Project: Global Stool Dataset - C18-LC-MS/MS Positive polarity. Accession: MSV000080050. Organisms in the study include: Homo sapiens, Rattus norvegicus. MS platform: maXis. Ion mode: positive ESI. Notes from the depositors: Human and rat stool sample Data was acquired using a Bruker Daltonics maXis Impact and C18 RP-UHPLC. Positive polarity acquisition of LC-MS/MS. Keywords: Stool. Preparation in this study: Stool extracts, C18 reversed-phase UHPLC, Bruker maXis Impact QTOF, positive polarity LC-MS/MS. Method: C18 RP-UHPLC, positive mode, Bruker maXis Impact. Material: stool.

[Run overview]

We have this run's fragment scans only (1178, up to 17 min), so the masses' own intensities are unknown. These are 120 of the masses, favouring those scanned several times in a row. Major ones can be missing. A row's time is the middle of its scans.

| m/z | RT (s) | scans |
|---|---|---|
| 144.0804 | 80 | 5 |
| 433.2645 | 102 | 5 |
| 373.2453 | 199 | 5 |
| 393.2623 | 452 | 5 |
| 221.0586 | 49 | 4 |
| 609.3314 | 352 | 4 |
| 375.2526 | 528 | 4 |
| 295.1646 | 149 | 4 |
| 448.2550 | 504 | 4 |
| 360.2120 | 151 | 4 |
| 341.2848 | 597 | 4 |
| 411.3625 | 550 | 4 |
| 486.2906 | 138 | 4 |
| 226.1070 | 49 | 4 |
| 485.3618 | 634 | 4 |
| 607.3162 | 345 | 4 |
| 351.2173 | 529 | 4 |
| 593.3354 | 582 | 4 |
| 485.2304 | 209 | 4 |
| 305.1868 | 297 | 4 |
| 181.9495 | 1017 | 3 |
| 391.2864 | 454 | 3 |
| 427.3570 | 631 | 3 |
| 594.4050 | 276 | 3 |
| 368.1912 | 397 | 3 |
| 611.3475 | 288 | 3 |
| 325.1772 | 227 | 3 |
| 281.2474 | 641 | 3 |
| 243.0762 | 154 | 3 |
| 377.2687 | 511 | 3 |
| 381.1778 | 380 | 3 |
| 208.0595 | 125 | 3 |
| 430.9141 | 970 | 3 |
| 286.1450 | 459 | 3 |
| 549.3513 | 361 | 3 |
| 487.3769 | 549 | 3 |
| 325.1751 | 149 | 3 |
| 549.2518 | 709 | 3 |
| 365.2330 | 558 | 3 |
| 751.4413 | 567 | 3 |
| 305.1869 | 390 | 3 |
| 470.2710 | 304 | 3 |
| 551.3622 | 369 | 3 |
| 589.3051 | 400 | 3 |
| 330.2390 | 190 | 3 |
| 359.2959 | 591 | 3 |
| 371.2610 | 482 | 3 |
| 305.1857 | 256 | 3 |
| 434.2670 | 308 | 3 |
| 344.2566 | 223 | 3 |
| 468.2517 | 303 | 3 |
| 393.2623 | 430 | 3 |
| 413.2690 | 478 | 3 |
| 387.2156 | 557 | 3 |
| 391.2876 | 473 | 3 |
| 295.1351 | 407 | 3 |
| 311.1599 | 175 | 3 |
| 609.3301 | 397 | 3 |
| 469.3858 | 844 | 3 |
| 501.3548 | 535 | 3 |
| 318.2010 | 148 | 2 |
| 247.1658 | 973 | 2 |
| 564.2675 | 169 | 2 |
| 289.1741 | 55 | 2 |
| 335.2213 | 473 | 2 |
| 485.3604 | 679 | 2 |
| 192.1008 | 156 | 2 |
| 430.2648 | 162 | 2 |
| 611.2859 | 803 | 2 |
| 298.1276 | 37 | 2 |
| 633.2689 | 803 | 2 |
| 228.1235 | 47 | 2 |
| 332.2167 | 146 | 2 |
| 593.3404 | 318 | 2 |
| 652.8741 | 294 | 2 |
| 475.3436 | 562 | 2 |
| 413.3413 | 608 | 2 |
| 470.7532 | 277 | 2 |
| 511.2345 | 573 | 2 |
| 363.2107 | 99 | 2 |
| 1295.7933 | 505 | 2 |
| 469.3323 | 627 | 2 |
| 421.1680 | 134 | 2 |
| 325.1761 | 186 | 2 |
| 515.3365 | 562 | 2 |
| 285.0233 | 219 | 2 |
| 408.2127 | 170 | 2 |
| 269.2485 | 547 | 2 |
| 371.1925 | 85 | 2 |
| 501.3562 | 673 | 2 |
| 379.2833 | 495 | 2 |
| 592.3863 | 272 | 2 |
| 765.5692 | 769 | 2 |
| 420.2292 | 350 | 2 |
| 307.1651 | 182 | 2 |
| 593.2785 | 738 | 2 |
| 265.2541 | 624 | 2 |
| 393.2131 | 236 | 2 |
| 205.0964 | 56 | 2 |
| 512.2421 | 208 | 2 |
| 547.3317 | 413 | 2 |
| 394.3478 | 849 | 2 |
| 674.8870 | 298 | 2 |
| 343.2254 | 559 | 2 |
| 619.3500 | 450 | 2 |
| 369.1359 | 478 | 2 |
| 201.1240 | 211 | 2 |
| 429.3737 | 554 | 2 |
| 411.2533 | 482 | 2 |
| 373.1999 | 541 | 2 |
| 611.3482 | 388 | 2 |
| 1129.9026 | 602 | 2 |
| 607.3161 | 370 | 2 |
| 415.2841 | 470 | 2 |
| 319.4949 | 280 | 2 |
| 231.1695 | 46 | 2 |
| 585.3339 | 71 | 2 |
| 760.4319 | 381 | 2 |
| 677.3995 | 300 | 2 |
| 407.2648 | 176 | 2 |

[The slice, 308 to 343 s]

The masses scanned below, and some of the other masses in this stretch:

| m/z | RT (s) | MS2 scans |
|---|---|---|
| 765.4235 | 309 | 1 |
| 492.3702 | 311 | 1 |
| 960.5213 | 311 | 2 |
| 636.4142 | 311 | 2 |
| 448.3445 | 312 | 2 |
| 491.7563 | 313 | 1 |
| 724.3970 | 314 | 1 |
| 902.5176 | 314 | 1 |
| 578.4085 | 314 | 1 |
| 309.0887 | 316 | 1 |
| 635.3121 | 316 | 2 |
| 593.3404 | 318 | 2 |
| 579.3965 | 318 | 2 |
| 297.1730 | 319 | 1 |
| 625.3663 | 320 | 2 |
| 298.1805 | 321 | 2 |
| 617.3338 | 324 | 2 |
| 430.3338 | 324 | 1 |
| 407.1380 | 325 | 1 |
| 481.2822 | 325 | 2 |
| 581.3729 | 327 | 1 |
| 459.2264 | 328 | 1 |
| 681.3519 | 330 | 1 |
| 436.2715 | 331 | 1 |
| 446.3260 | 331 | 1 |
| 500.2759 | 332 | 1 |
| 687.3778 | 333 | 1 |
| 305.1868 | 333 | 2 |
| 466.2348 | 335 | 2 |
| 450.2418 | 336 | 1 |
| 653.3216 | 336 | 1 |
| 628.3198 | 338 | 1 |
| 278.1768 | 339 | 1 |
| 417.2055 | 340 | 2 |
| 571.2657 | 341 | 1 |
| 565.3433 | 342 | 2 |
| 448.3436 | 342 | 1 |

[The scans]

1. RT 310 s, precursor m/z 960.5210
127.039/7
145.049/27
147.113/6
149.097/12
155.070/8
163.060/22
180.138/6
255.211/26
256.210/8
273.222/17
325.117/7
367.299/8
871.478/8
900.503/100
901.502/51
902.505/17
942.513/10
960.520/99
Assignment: Best ion formula, uncertain: C47H78NO19+. Confidence 0.53.
Peaks: 127.039 C6H7O3+; 145.049 C6H9O4+; 149.097 C10H13O+; 155.070 C8H11O3+; 163.060 C6H11O5+; 180.138 C11H18NO+; 255.211 C19H27+; 273.222 C19H29O+; 367.299 C26H39O+; 900.503 C45H74NO17+; 942.513 C47H76NO18+; 960.520 C47H78NO19+ precursor

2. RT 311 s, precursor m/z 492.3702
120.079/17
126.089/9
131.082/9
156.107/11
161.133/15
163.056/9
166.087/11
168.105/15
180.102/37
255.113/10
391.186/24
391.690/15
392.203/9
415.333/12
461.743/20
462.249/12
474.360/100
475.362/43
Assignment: Best ion formula, uncertain: C29H50NO5+. Confidence 0.55.
Peaks: 161.133 C12H17+; 163.056 C13H7+; 166.087 C9H12NO2+; 180.102 C10H14NO2+; 474.360 C29H48NO4+

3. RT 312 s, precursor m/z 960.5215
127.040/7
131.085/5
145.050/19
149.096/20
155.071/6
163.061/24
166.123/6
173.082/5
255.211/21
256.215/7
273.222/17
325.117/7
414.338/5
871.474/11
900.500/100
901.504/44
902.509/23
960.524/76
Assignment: Best ion formula, uncertain: C47H78NO19+. Confidence 0.53.
Peaks: 127.040 C6H7O3+; 131.085 C10H11+; 145.050 C6H9O4+; 149.096 C10H13O+; 155.071 C8H11O3+; 163.061 C6H11O5+; 166.123 C10H16NO+; 173.082 C8H13O4+; 255.211 C19H27+; 273.222 C19H29O+; 414.338 C27H44NO2+; 871.474 C44H71O17+; 900.500 C45H74NO17+; 902.509 C45H76NO17+; 960.524 C47H78NO19+ precursor

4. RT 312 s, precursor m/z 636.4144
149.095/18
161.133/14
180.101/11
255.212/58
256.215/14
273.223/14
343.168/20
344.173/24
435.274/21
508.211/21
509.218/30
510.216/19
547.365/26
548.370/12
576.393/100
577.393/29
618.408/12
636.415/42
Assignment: Likely formula C35H57NO9 ([M+H]+, ion C35H58NO9+). This scan alone may not settle the call. Confidence 0.88.
Structure candidates for C35H57NO9 [M+H]+, most likely first: CC(=O)OC1CC(C)CNC12OC1CC3C4CCC5CC(OC6OC(CO)C(O)C(O)C6O)CCC5(C)C4CCC3(C)C1C2C (in silico) (15%); none of these (85%)
Peaks: 149.095 C10H13O+; 161.133 C12H17+; 180.101 C10H14NO2+; 255.212 C19H27+; 273.223 C19H29O+; 343.168 C24H23O2+; 344.173 C16H26NO7+; 435.274 C25H39O6+; 547.365 C32H51O7+; 576.393 C33H54NO7+; 636.415 C35H58NO9+ precursor

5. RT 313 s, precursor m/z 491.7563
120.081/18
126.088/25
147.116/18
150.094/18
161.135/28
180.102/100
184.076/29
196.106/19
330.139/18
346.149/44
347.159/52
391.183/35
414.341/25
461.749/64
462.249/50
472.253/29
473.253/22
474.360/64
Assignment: Fragments with one fitting formula: 120.081 C8H10N+. Commonly read as 120.081 (phenylalanine immonium), though other structures fit. Formula: undetermined. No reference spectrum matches.

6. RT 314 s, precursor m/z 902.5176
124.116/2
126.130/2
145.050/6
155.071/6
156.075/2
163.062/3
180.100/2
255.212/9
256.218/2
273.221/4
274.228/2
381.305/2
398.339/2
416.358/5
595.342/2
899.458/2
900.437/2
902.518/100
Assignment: Best ion formula, uncertain: C45H76NO17+. Confidence 0.66.
Structure candidates for C45H75NO17 [M+H]+, most likely first: CC1CCC2(NC1)OC1CC3C4CCC5CC(OC6OC(CO)C(OC7OC(CO)C(O)C(O)C7OC7OC(CO)C(O)C(O)C7O)C(O)C6O)CCC5(C)C4CCC3(C)C1C2C (39%); CC1CCC2(NC1)OC1CC3C4CCC5(C)CCC(OC6OC(CO)C(OC7OC(CO)C(O)C(O)C7OC7OC(CO)C(O)C(O)C7O)C(O)C6O)CC5C4CCC3(C)C1C2C (4%); CC1CC(O)C2C(C)C3C(CC4C5CCC6CC(OC7OC(CO)C(OC8OC(CO)C(O)C(O)C8OC8OC(CO)C(O)C(O)C8O)C(O)C7O)CCC6(C)C5CCC43C)N2C1 (3%); none of these (54%)
Peaks: 145.050 C6H9O4+; 155.071 C8H11O3+; 255.212 C19H27+; 273.221 C19H29O+; 595.342 C32H51O10+; 902.518 C45H76NO17+ precursor

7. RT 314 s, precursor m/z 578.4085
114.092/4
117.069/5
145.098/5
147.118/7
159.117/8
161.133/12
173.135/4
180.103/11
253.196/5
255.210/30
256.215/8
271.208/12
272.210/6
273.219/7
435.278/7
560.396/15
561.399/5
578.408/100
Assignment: [M+H]+ of C33H55NO7; a weak lead is CC1CCC2(NC1)OC1CC3C4CCC5CC(OC6OC(CO)C(O)C(O)C6O)CCC5(C)C4CCC3(C)C1C2C or something close to it. Confidence 0.67.
Peaks: 114.092 C6H12NO+; 117.069 C9H9+; 147.118 C11H15+; 159.117 C12H15+; 161.133 C12H17+; 180.103 C10H14NO2+; 253.196 C19H25+; 255.210 C19H27+; 271.208 C19H27O+; 273.219 C19H29O+; 435.278 C25H39O6+; 560.396 C33H54NO6+; 578.408 C33H56NO7+ precursor

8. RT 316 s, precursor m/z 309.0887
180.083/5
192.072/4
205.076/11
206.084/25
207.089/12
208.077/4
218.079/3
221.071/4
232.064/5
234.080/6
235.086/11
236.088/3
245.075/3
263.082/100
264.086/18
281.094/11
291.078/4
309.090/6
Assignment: Likely Flazin, O=C(O)c1cc2c([nH]c3ccccc32)c(-c2ccc(CO)o2)n1 (C17H12N2O4, [M+H]+). Confidence 0.80.
Structure candidates for C17H12N2O4 [M+H]+, most likely first: Flazin, O=C(O)c1cc2c([nH]c3ccccc32)c(-c2ccc(CO)o2)n1 (80%); none of these (20%)
Peaks: 205.076 C14H9N2+; 208.077 C14H10NO+; 235.086 C15H11N2O+; 263.082 C16H11N2O2+; 281.094 C16H13N2O3+; 309.090 C17H13N2O4+ precursor

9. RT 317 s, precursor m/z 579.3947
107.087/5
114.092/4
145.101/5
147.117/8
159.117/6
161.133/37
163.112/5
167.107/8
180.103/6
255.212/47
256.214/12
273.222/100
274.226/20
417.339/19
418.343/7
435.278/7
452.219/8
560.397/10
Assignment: [M+H]+ of C33H54O8; a weak lead is Timosaponin a1, CC1CCC2(OC1)OC1CC3C4CCC5CC(OC6OC(CO)C(O)C(O)C6O)CCC5(C)C4CCC3(C)C1C2C or something close to it. Confidence 0.69.
Structure candidates, most likely first: Timosaponin a1, CC1CCC2(OC1)OC1CC3C4CCC5CC(OC6OC(CO)C(O)C(O)C6O)CCC5(C)C4CCC3(C)C1C2C as [M+H]+ (10%); Asparagoside B, CC(CCC1(O)OC2CC3C4CCC5CC(O)CCC5(C)C4CCC3(C)C2C1C)COC1OC(CO)C(O)C(O)C1O as [M+H-H2O]+ (7%); none of these (83%)
Peaks: 107.087 C8H11+; 145.101 C11H13+; 147.117 C11H15+; 159.117 C12H15+; 161.133 C12H17+; 163.112 C11H15O+; 167.107 C10H15O2+; 255.212 C19H27+; 273.222 C19H29O+; 417.339 C27H45O3+; 435.278 C25H39O6+

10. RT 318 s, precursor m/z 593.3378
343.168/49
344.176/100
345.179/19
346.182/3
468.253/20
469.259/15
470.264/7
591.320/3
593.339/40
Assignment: Likely formula C33H44N4O6 ([M+H]+, ion C33H45N4O6+). Confidence 0.88.
Structure candidates for C33H44N4O6 [M+H]+, most likely first: CCC1=C(C)C(=O)NC1CC1=NC(=Cc2[nH]c(CC3NC(=O)C(CC)C3C)c(C)c2CCC(=O)O)C(CCC(=O)O)=C1C (in silico) (12%); CCC=C(C)C(Cc1[nH]c(C=C2N=C(CC3NC(=O)C(C)=C3CC)C(C)=C2CCC(=O)O)c(CCC(=O)O)c1C)NC=O (4%); none of these (84%)
Peaks: 344.176 C22H22N3O+; 469.259 C28H37O6+; 593.339 C33H45N4O6+ precursor

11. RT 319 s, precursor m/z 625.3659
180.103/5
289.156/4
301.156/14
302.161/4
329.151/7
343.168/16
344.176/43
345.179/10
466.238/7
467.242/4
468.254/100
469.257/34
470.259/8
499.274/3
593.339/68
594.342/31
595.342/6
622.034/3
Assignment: Likely formula C34H48N4O7 ([M+H]+, ion C34H49N4O7+). This scan alone may not settle the call. Confidence 0.85.
Peaks: 180.103 C10H14NO2+; 344.176 C22H22N3O+; 593.339 C33H45N4O6+

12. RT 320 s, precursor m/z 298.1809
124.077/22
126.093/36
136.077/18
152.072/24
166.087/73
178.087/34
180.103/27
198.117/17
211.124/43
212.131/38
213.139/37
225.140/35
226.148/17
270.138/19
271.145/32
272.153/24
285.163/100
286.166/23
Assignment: Fragments with one fitting formula: 126.093 C7H12NO+. Formula: undetermined. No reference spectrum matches.

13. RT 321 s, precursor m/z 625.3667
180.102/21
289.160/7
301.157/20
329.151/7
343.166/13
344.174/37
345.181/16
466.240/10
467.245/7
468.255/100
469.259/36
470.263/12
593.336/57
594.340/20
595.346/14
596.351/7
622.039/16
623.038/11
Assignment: Likely formula C34H48N4O7 ([M+H]+, ion C34H49N4O7+). This scan alone may not settle the call. Confidence 0.82.
Peaks: 180.102 C10H14NO2+; 289.160 C21H21O+; 466.240 C31H32NO3+; 467.245 C28H35O6+; 468.255 C31H34NO3+; 593.336 C33H45N4O6+; 595.346 C33H47N4O6+

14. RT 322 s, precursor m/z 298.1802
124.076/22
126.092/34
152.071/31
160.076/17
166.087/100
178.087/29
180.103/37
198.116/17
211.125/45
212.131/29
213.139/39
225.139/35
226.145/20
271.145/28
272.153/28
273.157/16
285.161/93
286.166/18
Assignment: Best ion formula, uncertain: C19H24NO2+. Another ion of the same compound would help confirm this. Some main peaks are unassigned, so the spectrum may be mixed.

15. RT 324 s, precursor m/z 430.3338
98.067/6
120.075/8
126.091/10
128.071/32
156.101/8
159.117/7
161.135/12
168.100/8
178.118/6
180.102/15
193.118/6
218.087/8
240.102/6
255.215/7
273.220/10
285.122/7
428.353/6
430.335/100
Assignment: Best ion formula, uncertain: C27H44NO3+.

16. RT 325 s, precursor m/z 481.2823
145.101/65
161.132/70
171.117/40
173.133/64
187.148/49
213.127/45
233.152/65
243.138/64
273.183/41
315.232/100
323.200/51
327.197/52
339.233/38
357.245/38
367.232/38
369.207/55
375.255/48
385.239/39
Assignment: Best ion formula, uncertain: C26H41O8+. Confidence 0.84.
Peaks: 145.101 C11H13+; 161.132 C12H17+; 171.117 C13H15+; 173.133 C13H17+; 187.148 C14H19+; 213.127 C15H17O+; 233.152 C15H21O2+; 243.138 C16H19O2+; 273.183 C18H25O2+; 315.232 C21H31O2+; 339.233 C23H31O2+; 357.245 C23H33O3+; 367.232 C17H35O8+; 369.207 C23H29O4+; 375.255 C23H35O4+; 385.239 C24H33O4+

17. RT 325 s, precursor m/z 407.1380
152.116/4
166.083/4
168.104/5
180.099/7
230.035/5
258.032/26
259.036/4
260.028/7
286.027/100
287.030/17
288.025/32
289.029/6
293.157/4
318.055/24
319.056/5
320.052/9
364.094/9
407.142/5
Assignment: Likely Amlodipine metabolite M9, CCOC(=O)c1c(COCCN)nc(C)c(C(=O)OC)c1-c1ccccc1Cl (C20H23ClN2O5, [M+H]+). Some main peaks are unassigned, so the spectrum may be mixed.

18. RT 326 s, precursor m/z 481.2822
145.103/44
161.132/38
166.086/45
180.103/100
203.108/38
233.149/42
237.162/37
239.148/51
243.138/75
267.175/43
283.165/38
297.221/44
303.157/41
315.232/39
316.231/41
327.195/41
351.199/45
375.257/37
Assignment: Best ion formula, uncertain: C26H41O8+. This scan alone may not settle the call. Confidence 0.82.
Peaks: 145.103 C11H13+; 161.132 C12H17+; 203.108 C13H15O2+; 237.162 C18H21+; 239.148 C10H23O6+; 243.138 C16H19O2+; 297.221 C21H29O+; 303.157 C18H23O4+; 315.232 C21H31O2+; 375.257 C23H35O4+

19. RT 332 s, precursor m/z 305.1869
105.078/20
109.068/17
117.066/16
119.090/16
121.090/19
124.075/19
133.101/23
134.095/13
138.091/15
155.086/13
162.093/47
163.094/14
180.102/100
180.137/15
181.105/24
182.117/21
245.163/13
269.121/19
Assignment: Precursor loses C2H4O2 to 245.163. Candidate ion formulas, none certain: C17H25N2O3+ 0.37. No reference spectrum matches.

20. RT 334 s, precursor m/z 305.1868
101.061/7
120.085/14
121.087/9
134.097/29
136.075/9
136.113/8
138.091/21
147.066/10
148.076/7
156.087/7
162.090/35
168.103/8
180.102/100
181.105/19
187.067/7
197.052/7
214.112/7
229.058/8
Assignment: Fragments with one fitting formula: 136.113 C9H14N+. Candidate ion formulas, none certain: C17H25N2O3+ 0.47. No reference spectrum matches.

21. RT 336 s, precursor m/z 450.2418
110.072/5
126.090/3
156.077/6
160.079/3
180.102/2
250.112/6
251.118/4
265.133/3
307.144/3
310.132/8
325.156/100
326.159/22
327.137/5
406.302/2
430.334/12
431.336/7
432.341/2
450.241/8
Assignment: Candidate ion formulas, none certain: C26H32N3O4+ 0.10. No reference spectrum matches.

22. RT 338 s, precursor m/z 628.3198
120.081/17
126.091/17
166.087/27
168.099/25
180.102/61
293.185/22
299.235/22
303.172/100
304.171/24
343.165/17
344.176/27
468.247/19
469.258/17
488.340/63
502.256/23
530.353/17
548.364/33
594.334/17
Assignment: Precursor loses H2S to 594.334, SO3 to 548.364. Formula: undetermined. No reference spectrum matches.

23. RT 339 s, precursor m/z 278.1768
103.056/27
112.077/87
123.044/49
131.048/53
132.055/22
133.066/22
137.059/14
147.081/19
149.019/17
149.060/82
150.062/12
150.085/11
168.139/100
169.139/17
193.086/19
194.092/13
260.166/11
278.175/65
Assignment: Likely formula C16H23NO3 ([M+H]+, ion C16H24NO3+). Confidence 0.78.
Structure candidates for C16H23NO3 [M+H]+, most likely first: O=C(CCCCc1ccc(O)c(O)c1)N1CCCCC1 (44%); none of these (56%)
Peaks: 103.056 C8H7+; 112.077 C6H10NO+; 123.044 C7H7O2+; 131.048 C9H7O+; 133.066 C9H9O+; 137.059 C8H9O2+; 147.081 C10H11O+; 149.060 C9H9O2+; 168.139 C10H18NO+; 193.086 C11H13O3+; 260.166 C16H22NO2+; 278.175 C16H24NO3+ precursor

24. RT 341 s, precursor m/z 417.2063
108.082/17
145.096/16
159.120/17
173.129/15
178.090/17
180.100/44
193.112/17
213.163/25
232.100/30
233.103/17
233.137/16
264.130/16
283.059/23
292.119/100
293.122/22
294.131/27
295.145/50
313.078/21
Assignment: Fragments with one fitting formula: 108.082 C7H10N+. Candidate ion formulas, none certain: C19H33N2O6S+ 0.10. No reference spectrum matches.

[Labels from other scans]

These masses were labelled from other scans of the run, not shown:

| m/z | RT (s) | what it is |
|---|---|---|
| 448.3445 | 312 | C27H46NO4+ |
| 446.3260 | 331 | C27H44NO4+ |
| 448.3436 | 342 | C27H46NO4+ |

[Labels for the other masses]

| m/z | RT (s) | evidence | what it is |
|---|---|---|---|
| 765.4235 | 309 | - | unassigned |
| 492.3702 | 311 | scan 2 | tentatively C29H50NO5+ |
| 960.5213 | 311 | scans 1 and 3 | tentatively C47H78NO19+ |
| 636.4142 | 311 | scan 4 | probably C35H57NO9 [M+H]+ |
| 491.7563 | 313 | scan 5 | unassigned |
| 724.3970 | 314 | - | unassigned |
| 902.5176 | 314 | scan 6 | tentatively C45H76NO17+ |
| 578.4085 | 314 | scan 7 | tentatively CC1CCC2(NC1)OC1CC3C4CCC5CC(OC6OC(CO)C(O)C(O)C6O)CCC5(C)C4CCC3(C)C1C2C or an isomer, C33H55NO7 [M+H]+ |
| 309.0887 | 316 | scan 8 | likely Flazin, C17H12N2O4 [M+H]+ |
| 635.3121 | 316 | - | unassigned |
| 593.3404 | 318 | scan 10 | probably C33H44N4O6 [M+H]+ |
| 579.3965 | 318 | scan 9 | tentatively Timosaponin a1 or an isomer, C33H54O8 [M+H]+ |
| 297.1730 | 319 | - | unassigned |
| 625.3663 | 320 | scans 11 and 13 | probably C34H48N4O7 [M+H]+ |
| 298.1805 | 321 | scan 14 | tentatively C19H24NO2+ (the spectrum may be mixed) |
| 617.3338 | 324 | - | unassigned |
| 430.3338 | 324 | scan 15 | tentatively C27H44NO3+ |
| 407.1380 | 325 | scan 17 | likely Amlodipine metabolite M9, C20H23ClN2O5 [M+H]+ (the spectrum may be mixed) |
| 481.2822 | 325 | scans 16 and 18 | tentatively C26H41O8+ |
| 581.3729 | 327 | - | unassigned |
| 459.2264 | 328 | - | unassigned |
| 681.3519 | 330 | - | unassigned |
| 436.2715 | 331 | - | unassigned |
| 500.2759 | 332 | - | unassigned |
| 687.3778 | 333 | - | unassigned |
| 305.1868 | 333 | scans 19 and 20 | unassigned |
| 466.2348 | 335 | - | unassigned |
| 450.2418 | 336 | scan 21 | unassigned |
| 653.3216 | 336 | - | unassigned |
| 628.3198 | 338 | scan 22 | unassigned |
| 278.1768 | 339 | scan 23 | probably C16H23NO3 [M+H]+ |
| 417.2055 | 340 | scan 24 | unassigned |
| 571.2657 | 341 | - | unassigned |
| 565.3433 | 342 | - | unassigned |